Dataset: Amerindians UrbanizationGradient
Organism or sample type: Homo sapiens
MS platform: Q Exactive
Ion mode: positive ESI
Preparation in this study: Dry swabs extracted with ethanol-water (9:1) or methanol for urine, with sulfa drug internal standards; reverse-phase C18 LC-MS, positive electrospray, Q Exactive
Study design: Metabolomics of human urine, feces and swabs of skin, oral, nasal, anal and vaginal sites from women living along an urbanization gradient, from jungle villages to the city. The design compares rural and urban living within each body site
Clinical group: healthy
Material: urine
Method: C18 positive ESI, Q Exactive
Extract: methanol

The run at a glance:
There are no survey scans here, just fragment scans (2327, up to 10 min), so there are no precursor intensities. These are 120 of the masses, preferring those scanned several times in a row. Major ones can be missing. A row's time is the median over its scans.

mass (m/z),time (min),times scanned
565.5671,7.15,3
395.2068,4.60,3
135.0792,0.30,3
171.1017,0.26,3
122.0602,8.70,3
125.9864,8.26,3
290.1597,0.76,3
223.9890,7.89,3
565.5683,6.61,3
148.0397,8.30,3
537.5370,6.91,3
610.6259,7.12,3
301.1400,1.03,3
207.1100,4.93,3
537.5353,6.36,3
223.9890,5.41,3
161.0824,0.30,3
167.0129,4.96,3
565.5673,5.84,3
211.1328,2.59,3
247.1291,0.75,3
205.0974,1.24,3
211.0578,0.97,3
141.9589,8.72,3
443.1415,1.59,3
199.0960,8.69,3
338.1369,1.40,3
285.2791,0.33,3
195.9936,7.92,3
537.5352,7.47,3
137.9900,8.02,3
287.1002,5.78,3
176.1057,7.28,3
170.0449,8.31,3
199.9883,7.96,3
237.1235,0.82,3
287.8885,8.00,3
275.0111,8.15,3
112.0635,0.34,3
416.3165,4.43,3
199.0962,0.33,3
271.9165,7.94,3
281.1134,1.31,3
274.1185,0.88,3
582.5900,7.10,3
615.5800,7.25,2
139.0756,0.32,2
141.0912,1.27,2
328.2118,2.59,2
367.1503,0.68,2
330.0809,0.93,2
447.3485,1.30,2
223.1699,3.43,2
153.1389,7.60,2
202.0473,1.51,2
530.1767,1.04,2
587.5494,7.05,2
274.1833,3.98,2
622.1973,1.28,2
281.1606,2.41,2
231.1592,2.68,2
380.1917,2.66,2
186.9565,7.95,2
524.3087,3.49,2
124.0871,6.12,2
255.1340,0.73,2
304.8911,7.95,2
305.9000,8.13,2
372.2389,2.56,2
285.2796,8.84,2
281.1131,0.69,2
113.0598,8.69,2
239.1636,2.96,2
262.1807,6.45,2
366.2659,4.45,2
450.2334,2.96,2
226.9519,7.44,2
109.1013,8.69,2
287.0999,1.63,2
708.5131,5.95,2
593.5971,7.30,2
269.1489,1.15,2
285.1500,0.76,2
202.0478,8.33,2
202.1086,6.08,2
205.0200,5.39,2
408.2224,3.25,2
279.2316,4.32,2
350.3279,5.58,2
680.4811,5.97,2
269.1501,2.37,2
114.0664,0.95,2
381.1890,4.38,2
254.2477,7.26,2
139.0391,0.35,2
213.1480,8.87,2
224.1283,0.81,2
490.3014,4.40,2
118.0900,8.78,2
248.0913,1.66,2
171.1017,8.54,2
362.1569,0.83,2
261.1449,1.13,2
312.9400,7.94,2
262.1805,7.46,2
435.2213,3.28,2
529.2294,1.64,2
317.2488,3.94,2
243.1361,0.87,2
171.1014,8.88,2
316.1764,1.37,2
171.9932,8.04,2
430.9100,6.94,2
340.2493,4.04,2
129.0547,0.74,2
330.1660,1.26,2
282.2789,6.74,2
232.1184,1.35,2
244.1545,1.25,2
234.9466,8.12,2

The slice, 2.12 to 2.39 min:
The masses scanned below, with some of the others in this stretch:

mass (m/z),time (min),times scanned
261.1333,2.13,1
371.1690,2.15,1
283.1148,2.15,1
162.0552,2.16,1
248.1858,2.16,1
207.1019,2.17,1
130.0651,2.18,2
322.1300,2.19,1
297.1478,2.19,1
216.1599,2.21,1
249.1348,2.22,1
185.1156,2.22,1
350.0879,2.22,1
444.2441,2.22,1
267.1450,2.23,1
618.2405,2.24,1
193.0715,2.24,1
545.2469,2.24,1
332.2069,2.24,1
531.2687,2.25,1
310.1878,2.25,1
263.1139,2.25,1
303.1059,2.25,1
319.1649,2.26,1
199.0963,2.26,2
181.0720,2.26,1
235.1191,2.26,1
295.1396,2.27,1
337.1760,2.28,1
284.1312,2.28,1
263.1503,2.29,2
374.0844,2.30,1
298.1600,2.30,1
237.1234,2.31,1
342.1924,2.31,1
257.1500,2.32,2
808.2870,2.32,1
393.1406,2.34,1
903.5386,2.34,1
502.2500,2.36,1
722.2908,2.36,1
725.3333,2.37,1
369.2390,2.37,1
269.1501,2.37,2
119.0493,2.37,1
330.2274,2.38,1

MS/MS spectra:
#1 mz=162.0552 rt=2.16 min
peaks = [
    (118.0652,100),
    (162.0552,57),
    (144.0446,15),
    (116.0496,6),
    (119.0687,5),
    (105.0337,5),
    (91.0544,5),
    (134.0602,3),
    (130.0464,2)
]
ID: Putatively Indole-3-carboxylic acid (C9H7NO2, [M+H]+): O=C(O)c1c[nH]c2ccccc12. Class: Organoheterocyclic compounds > Indoles and derivatives.
Assigned peaks:
- 91.0544: C7H7+ loss of C2HNO2
- 116.0496: C8H6N+ loss of CH2O2
- 118.0652: C8H8N+ loss of CO2
- 134.0602: C8H8NO+ loss of CO
- 144.0446: C9H6NO+ loss of H2O
- 162.0552: C9H8NO2+ precursor

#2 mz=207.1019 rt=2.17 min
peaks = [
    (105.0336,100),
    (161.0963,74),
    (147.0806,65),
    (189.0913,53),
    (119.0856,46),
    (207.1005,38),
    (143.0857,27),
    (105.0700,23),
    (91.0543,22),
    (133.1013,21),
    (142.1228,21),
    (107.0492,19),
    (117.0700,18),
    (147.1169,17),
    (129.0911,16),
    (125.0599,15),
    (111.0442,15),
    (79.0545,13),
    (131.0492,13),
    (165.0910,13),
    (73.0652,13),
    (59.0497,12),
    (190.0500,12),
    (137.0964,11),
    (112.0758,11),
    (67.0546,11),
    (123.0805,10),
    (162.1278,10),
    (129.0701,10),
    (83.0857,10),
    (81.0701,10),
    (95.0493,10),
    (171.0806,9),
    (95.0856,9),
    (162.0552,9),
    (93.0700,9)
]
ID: The ion is C12H15O3+. (p = 1.00).
Assigned peaks:
- 59.0497: C3H7O+ loss of C9H8O2
- 67.0546: C5H7+ loss of C7H8O3
- 73.0652: C4H9O+ loss of C8H6O2
- 79.0545: C6H7+ loss of C6H8O3
- 81.0701: C6H9+ loss of C6H6O3
- 83.0857: C6H11+ loss of C6H4O3
- 91.0543: C7H7+ loss of C5H8O3
- 93.0700: C7H9+ loss of C5H6O3
- 95.0493: C6H7O+ loss of C6H8O2
- 95.0856: C7H11+ loss of C5H4O3
- 105.0336: C7H5O+ loss of C5H10O2
- 105.0700: C8H9+ loss of C4H6O3
- 107.0492: C7H7O+ loss of C5H8O2
- 111.0442: C6H7O2+ loss of C6H8O
- 117.0700: C9H9+ loss of C3H6O3
- 119.0856: C9H11+ loss of C3H4O3
- 123.0805: C8H11O+ loss of C4H4O2
- 125.0599: C7H9O2+ loss of C5H6O
- 129.0701: C10H9+ loss of C2H6O3
- 131.0492: C9H7O+ loss of C3H8O2
- 133.1013: C10H13+ loss of C2H2O3
- 137.0964: C9H13O+ loss of C3H2O2
- 143.0857: C11H11+ loss of CH2O2 + H2O
- 147.0806: C10H11O+ loss of C2H4O2
- 161.0963: C11H13O+ loss of CH2O2
- 165.0910: C10H13O2+ loss of C2H2O
- 171.0806: C12H11O+ loss of 2 H2O
- 189.0913: C12H13O2+ loss of H2O
- 207.1005: C12H15O3+ precursor

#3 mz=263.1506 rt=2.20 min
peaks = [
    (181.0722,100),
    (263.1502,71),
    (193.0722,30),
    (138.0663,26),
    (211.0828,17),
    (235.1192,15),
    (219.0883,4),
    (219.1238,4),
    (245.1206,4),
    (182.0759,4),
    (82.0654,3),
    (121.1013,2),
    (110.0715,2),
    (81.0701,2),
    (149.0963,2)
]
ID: The ion is C13H19N4O2+. (p = 0.94). Class: Imidazopyrimidines.
Assigned peaks:
- 138.0663: C6H8N3O+ loss of C7H11NO
- 181.0722: C7H9N4O2+ loss of C6H10
- 193.0722: C8H9N4O2+ loss of C5H10
- 219.0883: C10H11N4O2+ loss of C3H8
- 235.1192: C11H15N4O2+ loss of C2H4
- 263.1502: C13H19N4O2+ precursor

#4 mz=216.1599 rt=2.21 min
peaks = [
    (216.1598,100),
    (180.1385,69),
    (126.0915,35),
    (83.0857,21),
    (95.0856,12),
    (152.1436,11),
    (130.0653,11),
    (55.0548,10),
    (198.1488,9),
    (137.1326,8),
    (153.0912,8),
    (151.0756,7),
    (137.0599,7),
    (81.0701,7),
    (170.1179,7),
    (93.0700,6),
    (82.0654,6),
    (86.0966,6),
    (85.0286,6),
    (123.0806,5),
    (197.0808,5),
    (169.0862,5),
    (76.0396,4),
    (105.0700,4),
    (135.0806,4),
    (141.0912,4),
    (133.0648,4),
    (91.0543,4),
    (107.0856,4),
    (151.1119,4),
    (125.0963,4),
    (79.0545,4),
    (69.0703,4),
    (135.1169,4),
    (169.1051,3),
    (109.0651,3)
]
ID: The ion is C11H22NO3+. (p = 1.00).
Assigned peaks:
- 55.0548: C4H7+ loss of C7H15NO3
- 69.0703: C5H9+ loss of C6H13NO3
- 76.0396: C2H6NO2+ loss of C9H16O
- 79.0545: C6H7+
- 81.0701: C6H9+ loss of C5H13NO3
- 82.0654: C5H8N+ loss of C6H14O3
- 83.0857: C6H11+ loss of C5H11NO3
- 85.0286: C4H5O2+ loss of C7H17NO
- 86.0966: C5H12N+ loss of C6H10O3
- 91.0543: C7H7+
- 93.0700: C7H9+
- 95.0856: C7H11+ loss of C4H11NO3
- 105.0700: C8H9+
- 107.0856: C8H11+
- 109.0651: C7H9O+
- 123.0806: C8H11O+
- 125.0963: C8H13O+ loss of C3H9NO2
- 126.0915: C7H12NO+ loss of C4H10O2
- 135.0806: C9H11O+
- 135.1169: C10H15+
- 137.1326: C10H17+ loss of CH5NO3
- 141.0912: C8H13O2+ loss of C3H9NO
- 151.1119: C10H15O+
- 152.1436: C10H18N+ loss of CH2O2 + H2O
- 153.0912: C9H13O2+
- 170.1179: C9H16NO2+ loss of C2H6O
- 180.1385: C11H18NO+ loss of 2 H2O
- 198.1488: C11H20NO2+ loss of H2O
- 216.1598: C11H22NO3+ precursor

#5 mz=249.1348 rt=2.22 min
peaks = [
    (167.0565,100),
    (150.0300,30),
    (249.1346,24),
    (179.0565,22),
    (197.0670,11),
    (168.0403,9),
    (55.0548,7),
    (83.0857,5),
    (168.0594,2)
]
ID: Ion formula probably C11H21O6+. This scan alone may not settle the call.

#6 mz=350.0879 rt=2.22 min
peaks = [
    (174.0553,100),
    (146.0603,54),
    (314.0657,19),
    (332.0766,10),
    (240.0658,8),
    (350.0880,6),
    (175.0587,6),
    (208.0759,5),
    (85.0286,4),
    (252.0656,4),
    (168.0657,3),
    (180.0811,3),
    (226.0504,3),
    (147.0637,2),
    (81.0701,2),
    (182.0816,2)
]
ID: Ion C16H16NO8+, likely [M+H]+ of C16H15NO8; structure open. (p = 0.99).
Assigned peaks:
- 146.0603: C9H8NO+
- 174.0553: C10H8NO2+ loss of C6H8O6
- 208.0759: C14H10NO+ loss of C2H6O7
- 240.0658: C14H10NO3+ loss of C2H6O5
- 314.0657: C16H12NO6+ loss of 2 H2O
- 332.0766: C16H14NO7+ loss of H2O
- 350.0880: C16H16NO8+ precursor

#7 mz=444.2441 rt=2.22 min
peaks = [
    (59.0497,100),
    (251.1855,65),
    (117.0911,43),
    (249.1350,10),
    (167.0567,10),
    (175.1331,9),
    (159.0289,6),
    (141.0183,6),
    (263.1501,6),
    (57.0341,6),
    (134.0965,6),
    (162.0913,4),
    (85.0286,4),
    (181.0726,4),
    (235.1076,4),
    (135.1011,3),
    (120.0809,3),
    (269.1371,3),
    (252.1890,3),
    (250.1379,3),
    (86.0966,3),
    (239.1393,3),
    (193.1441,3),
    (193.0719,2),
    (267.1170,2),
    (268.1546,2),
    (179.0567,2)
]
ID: Ion C18H38NO11+, likely [M+NH4]+ of C18H34O11; structure open. (p = 0.97). Class: Organooxygen compounds.
Assigned peaks:
- 57.0341: C3H5O+
- 59.0497: C3H7O+
- 85.0286: C4H5O2+
- 117.0911: C6H13O2+
- 141.0183: C6H5O4+
- 159.0289: C6H7O5+
- 162.0913: C10H12NO+
- 175.1331: C9H19O3+
- 249.1350: C11H21O6+ loss of C7H17NO5
- 251.1855: C12H27O5+ loss of C6H11NO6
- 263.1501: C12H23O6+ loss of C6H15NO5

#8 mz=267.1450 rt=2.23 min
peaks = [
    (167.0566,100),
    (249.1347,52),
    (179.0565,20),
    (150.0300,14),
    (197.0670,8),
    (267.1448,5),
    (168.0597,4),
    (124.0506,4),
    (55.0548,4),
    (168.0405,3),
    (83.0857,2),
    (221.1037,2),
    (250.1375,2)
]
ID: Ion C12H19N4O3+, likely [M+H]+ of C12H18N4O3; structure open. (p = 0.71).
Ranked candidates for C12H18N4O3 [M+H]+:
- 0.26 1-(5-hydroxyhexyl)-3-methyl-7H-purine-2,6-dione, CC(O)CCCCn1c(=O)c2[nH]cnc2n(C)c1=O
- 0.10 CCC(O)CCCn1c(=O)c2[nH]cnc2n(C)c1=O (in silico)
- 0.64 none of these
Assigned peaks:
- 124.0506: C5H6N3O+ loss of C7H13NO2
- 150.0300: C6H4N3O2+ loss of C6H15NO
- 167.0566: C6H7N4O2+ loss of C6H12O
- 179.0565: C7H7N4O2+ loss of C5H12O
- 197.0670: C7H9N4O3+ loss of C5H10
- 249.1347: C12H17N4O2+ loss of H2O
- 267.1448: C12H19N4O3+ precursor

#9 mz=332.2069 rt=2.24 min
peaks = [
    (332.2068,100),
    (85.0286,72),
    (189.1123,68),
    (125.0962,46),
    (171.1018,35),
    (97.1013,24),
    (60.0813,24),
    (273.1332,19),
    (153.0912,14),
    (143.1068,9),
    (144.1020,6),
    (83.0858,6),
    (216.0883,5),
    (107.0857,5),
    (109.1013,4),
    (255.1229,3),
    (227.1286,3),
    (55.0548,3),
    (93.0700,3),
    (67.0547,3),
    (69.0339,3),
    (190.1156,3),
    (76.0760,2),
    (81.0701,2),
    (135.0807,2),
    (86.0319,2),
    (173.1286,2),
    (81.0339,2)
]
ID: Fragments are those of a acylcarnitine. Mass fits CAR 9:1;O2, C16H29NO6, as [M+H]+.
Assigned peaks:
- 55.0548: C4H7+
- 60.0813: C3H10N+
- 83.0858: C6H11+
- 85.0286: C4H5O2+
- 97.1013: C7H13+
- 107.0857: C8H11+
- 109.1013: C8H13+
- 125.0962: C8H13O+
- 143.1068: C8H15O2+ loss of C8H15NO4
- 144.1020: C7H14NO2+ loss of C9H16O4
- 153.0912: C9H13O2+ loss of C7H17NO4
- 171.1018: C9H15O3+ loss of C7H15NO3
- 189.1123: C9H17O4+ loss of C7H13NO2
- 227.1286: C12H19O4+ loss of C4H11NO2
- 255.1229: C13H19O5+
- 273.1332: C13H21O6+ loss of C3H9N
- 332.2068: C16H30NO6+ precursor

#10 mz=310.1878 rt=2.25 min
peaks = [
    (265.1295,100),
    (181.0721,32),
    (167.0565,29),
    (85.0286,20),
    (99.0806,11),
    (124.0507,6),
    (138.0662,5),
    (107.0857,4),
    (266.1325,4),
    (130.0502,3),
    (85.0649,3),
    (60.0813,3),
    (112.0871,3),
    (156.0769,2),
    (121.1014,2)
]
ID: Precursor loses C2H7N to 265.1295. Small ions: 85.0286 C4H5O2+. Possible markers: 85.0286 (the acylcarnitine marker). No formula scored well. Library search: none.

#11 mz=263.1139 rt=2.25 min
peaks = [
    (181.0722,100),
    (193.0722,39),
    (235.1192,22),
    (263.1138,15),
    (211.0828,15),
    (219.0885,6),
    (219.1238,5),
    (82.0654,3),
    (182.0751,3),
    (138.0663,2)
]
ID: Ion formula probably C12H15N4O3+. (p = 0.75).
Ranked candidates for C12H16N4O4 [M+H-H2O]+:
- 0.29 5-(3,7-dimethyl-2,6-dioxopurin-1-yl)pentanoic acid, Cn1cnc2c1c(=O)n(CCCCC(=O)O)c(=O)n2C
- 0.71 none of these
Assigned peaks:
- 181.0722: C7H9N4O2+ loss of C5H6O
- 193.0722: C8H9N4O2+ loss of C4H6O
- 211.0828: C8H11N4O3+ loss of C4H4
- 219.0885: C10H11N4O2+ loss of C2H4O
- 219.1238: C11H15N4O+ loss of CO2
- 235.1192: C11H15N4O2+ loss of CO
- 263.1138: C12H15N4O3+ precursor

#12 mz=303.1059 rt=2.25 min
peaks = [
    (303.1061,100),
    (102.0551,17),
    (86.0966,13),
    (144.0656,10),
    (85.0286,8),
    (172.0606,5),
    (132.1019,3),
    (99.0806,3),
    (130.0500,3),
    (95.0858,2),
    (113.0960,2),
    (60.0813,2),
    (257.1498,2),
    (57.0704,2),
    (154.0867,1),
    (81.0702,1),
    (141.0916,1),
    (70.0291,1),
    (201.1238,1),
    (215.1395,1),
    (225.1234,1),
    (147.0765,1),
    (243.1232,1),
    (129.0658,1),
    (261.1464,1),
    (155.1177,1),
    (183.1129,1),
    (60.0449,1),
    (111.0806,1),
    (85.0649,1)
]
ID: Ion formula probably C12H16N4NaO4+. This ion alone may not settle the call. (p = 0.77).
Assigned peaks:
- 57.0704: C4H9+
- 60.0449: C2H6NO+
- 60.0813: C3H10N+
- 70.0291: C3H4NO+
- 81.0702: C6H9+
- 85.0286: C4H5O2+
- 85.0649: C5H9O+
- 86.0966: C5H12N+
- 95.0858: C7H11+
- 99.0806: C6H11O+
- 102.0551: C4H8NO2+
- 111.0806: C7H11O+ loss of C5H5N4NaO3
- 113.0960: C7H13O+ loss of C5H3N4NaO3
- 129.0658: C5H9N2O2+ loss of C7H7N2NaO2
- 130.0500: C5H8NO3+ loss of C7H8N3NaO
- 132.1019: C6H14NO2+ loss of C6H2N3NaO2
- 141.0916: C8H13O2+ loss of C4H3N4NaO2
- 144.0656: C6H10NO3+ loss of C6H6N3NaO
- 147.0765: C5H11N2O3+ loss of C7H5N2NaO
- 154.0867: C8H12NO2+ loss of C4H4N3NaO2
- 155.1177: C8H15N2O+ loss of C4HN2NaO3
- 172.0606: C7H10NO4+ loss of C5H6N3Na
- 183.1129: C9H15N2O2+ loss of C3HN2NaO2
- 303.1061: C12H16N4NaO4+ precursor

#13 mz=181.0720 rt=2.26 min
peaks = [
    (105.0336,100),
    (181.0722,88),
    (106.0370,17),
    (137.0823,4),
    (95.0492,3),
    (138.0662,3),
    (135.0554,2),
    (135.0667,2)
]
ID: The ion is C7H9N4O2+.

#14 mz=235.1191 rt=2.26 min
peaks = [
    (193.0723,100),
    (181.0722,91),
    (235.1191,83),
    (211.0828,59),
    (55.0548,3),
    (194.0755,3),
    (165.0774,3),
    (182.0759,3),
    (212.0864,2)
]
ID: Ion C11H15N4O2+, likely [M+H]+ of C11H14N4O2; structure open. (p = 0.91). Class: Imidazopyrimidines.
Ranked candidates:
- 0.13 3,7-dimethyl-1-(2-methylprop-2-enyl)purine-2,6-dione, C=C(C)Cn1c(=O)c2c(ncn2C)n(C)c1=O as [M+H]+
- 0.03 CC(CO)Cn1c(=O)c2c(ncn2C)n(C)c1=O as [M+H-H2O]+ (in silico)
- 0.84 none of these
Assigned peaks:
- 181.0722: C7H9N4O2+ loss of C4H6
- 193.0723: C8H9N4O2+ loss of C3H6
- 235.1191: C11H15N4O2+ precursor

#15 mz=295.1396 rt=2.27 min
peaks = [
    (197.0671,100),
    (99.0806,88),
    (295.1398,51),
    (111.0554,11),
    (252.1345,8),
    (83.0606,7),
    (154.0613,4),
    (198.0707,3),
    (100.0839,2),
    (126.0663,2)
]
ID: Ion C13H19N4O4+, likely [M+H]+ of C13H18N4O4; structure open. (p = 0.95). Class: Imidazopyrimidines.
Ranked candidates for C13H18N4O4 [M+H]+:
- 0.20 CC(=O)CCCCOc1nc2c(c(=O)[nH]c(=O)n2C)n1C (in silico)
- 0.05 3,7-dimethyl-1-(5-oxohexyl)-9H-purine-2,6,8-trione, CC(=O)CCCCn1c(=O)c2c([nH]c(=O)n2C)n(C)c1=O
- 0.75 none of these
Assigned peaks:
- 83.0606: C4H7N2+
- 99.0806: C6H11O+ loss of C7H8N4O3
- 111.0554: C5H7N2O+ loss of C8H12N2O3
- 154.0613: C6H8N3O2+ loss of C7H11NO2
- 197.0671: C7H9N4O3+ loss of C6H10O
- 252.1345: C12H18N3O3+ loss of HNCO
- 295.1398: C13H19N4O4+ precursor

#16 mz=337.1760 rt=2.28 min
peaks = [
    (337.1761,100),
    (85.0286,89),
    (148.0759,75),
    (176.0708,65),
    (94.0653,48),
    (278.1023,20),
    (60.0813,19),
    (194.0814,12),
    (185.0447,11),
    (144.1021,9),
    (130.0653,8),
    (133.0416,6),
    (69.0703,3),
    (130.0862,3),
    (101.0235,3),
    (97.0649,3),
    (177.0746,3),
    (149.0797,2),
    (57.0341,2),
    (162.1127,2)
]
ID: Ion C17H25N2O5+, likely [M+H]+ of C17H24N2O5; structure open. (p = 0.90).
Ranked candidates for C17H24N2O5 [M+H]+:
- 0.22 C[N+](C)(C)CC(CC(=O)[O-])OC(=O)CCC(=O)Nc1ccccc1 (in silico)
- 0.78 none of these
Assigned peaks:
- 60.0813: C3H10N+
- 85.0286: C4H5O2+
- 94.0653: C6H8N+
- 130.0653: C9H8N+
- 144.1021: C7H14NO2+ loss of C10H11NO3
- 148.0759: C9H10NO+ loss of C8H15NO4
- 176.0708: C10H10NO2+ loss of C7H15NO3
- 185.0447: C8H9O5+ loss of C9H16N2
- 194.0814: C10H12NO3+ loss of C7H13NO2
- 278.1023: C14H16NO5+ loss of C3H9N
- 337.1761: C17H25N2O5+ precursor

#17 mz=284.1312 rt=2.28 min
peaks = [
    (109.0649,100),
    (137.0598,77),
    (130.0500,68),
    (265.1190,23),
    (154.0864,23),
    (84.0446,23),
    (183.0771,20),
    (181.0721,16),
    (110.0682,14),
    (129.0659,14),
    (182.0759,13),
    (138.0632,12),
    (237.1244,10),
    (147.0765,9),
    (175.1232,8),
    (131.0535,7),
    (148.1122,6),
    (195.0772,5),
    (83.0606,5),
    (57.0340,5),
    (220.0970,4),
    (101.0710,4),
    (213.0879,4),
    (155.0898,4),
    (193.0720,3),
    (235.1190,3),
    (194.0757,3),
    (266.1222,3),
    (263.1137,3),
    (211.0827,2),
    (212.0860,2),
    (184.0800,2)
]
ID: Ion formula probably C14H22NO3S+. (p = 0.63).
Assigned peaks:
- 57.0340: C3H5O+
- 84.0446: C4H6NO+
- 109.0649: C7H9O+ loss of C7H13NO2S
- 130.0500: C5H8NO3+ loss of C9H14S
- 137.0598: C8H9O2+ loss of C6H13NOS
- 148.1122: C10H14N+ loss of C4H8O3S
- 154.0864: C8H12NO2+ loss of C6H10OS
- 182.0759: C10H14OS+•
- 220.0970: C12H14NO3+

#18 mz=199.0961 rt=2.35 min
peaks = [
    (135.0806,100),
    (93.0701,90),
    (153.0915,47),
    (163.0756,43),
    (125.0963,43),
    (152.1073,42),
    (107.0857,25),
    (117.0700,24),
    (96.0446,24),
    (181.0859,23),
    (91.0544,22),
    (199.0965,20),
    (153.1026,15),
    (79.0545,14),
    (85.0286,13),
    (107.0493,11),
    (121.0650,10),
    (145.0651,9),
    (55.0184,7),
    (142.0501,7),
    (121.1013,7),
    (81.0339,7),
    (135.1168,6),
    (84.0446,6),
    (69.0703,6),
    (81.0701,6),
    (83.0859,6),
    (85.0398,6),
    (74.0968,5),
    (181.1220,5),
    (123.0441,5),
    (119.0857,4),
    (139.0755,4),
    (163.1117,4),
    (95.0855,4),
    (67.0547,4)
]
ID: Ion C10H15O4+, likely [M+H]+ of C10H14O4; structure open. (p = 0.84).
Assigned peaks:
- 55.0184: C3H3O+ loss of C7H12O3
- 67.0547: C5H7+ loss of C5H8O4
- 69.0703: C5H9+ loss of C5H6O4
- 79.0545: C6H7+ loss of C4H8O4
- 81.0339: C5H5O+ loss of C5H10O3
- 81.0701: C6H9+ loss of C4H6O4
- 83.0859: C6H11+ loss of C4H4O4
- 85.0286: C4H5O2+ loss of C6H10O2
- 91.0544: C7H7+ loss of C3H8O4
- 93.0701: C7H9+ loss of C3H6O4
- 95.0855: C7H11+ loss of C3H4O4
- 107.0493: C7H7O+ loss of C3H8O3
- 107.0857: C8H11+ loss of C2H4O4
- 117.0700: C9H9+
- 119.0857: C9H11+ loss of CH4O4
- 121.0650: C8H9O+ loss of C2H6O3
- 121.1013: C9H13+ loss of CH2O4
- 123.0441: C7H7O2+ loss of C3H8O2
- 125.0963: C8H13O+ loss of C2H2O3
- 135.0806: C9H11O+ loss of CH2O2 + H2O
- 139.0755: C8H11O2+ loss of C2H4O2
- 145.0651: C10H9O+ loss of 3 H2O
- 153.0915: C9H13O2+ loss of CH2O2
- 163.0756: C10H11O2+ loss of 2 H2O
- 181.0859: C10H13O3+ loss of H2O
- 199.0965: C10H15O4+ precursor

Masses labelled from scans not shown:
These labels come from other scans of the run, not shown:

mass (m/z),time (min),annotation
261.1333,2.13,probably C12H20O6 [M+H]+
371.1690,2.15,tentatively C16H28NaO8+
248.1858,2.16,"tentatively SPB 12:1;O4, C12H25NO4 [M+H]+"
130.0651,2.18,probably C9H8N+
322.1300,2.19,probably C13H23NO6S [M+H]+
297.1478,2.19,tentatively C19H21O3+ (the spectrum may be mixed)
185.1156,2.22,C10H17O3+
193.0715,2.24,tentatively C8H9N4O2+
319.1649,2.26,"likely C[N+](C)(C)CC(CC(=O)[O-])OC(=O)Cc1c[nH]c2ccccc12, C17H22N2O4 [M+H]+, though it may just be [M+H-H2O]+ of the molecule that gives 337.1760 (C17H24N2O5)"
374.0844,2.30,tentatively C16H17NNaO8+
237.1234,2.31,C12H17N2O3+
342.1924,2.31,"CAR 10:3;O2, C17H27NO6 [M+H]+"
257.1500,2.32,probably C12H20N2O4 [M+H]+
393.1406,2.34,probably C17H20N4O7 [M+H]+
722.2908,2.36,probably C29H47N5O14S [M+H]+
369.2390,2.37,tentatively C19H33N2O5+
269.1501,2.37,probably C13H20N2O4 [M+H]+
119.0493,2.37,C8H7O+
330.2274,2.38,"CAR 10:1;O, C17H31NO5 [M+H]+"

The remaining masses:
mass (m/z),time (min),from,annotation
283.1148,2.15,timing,probably [M+Na]+ of the molecule that gives 261.1333 (C12H20O6)
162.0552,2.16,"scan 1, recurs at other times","putatively Indole-3-carboxylic acid, C9H7NO2 [M+H]+ (perhaps background, or a peak's tail)"
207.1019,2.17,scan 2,C12H15O3+
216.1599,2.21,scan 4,C11H22NO3+
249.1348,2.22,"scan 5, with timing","tentatively C11H21O6+, though it may just be [M+H-H2O]+ of the molecule that gives 267.1450 (C12H18N4O3)"
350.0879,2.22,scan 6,probably C16H15NO8 [M+H]+
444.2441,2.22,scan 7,probably C18H34O11 [M+NH4]+
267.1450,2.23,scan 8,probably C12H18N4O3 [M+H]+
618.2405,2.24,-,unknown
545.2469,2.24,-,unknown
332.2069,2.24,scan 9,"CAR 9:1;O2, C16H29NO6 [M+H]+"
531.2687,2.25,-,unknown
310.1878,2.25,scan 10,unknown
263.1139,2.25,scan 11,tentatively C12H15N4O3+
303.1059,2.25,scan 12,tentatively C12H16N4NaO4+
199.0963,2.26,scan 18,probably C10H14O4 [M+H]+
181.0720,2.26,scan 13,probably C7H9N4O2+
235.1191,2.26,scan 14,probably C11H14N4O2 [M+H]+
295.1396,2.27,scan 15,probably C13H18N4O4 [M+H]+
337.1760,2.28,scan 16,probably C17H24N2O5 [M+H]+
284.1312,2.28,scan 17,tentatively C14H22NO3S+
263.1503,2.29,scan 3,C13H19N4O2+
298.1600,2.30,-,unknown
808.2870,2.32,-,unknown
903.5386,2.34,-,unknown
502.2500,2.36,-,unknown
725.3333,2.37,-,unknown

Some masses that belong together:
- At 2.13 min, 2 masses probably come from one molecule, C12H20O6: 261.1333 [M+H]+ and 283.1148 [M+Na]+.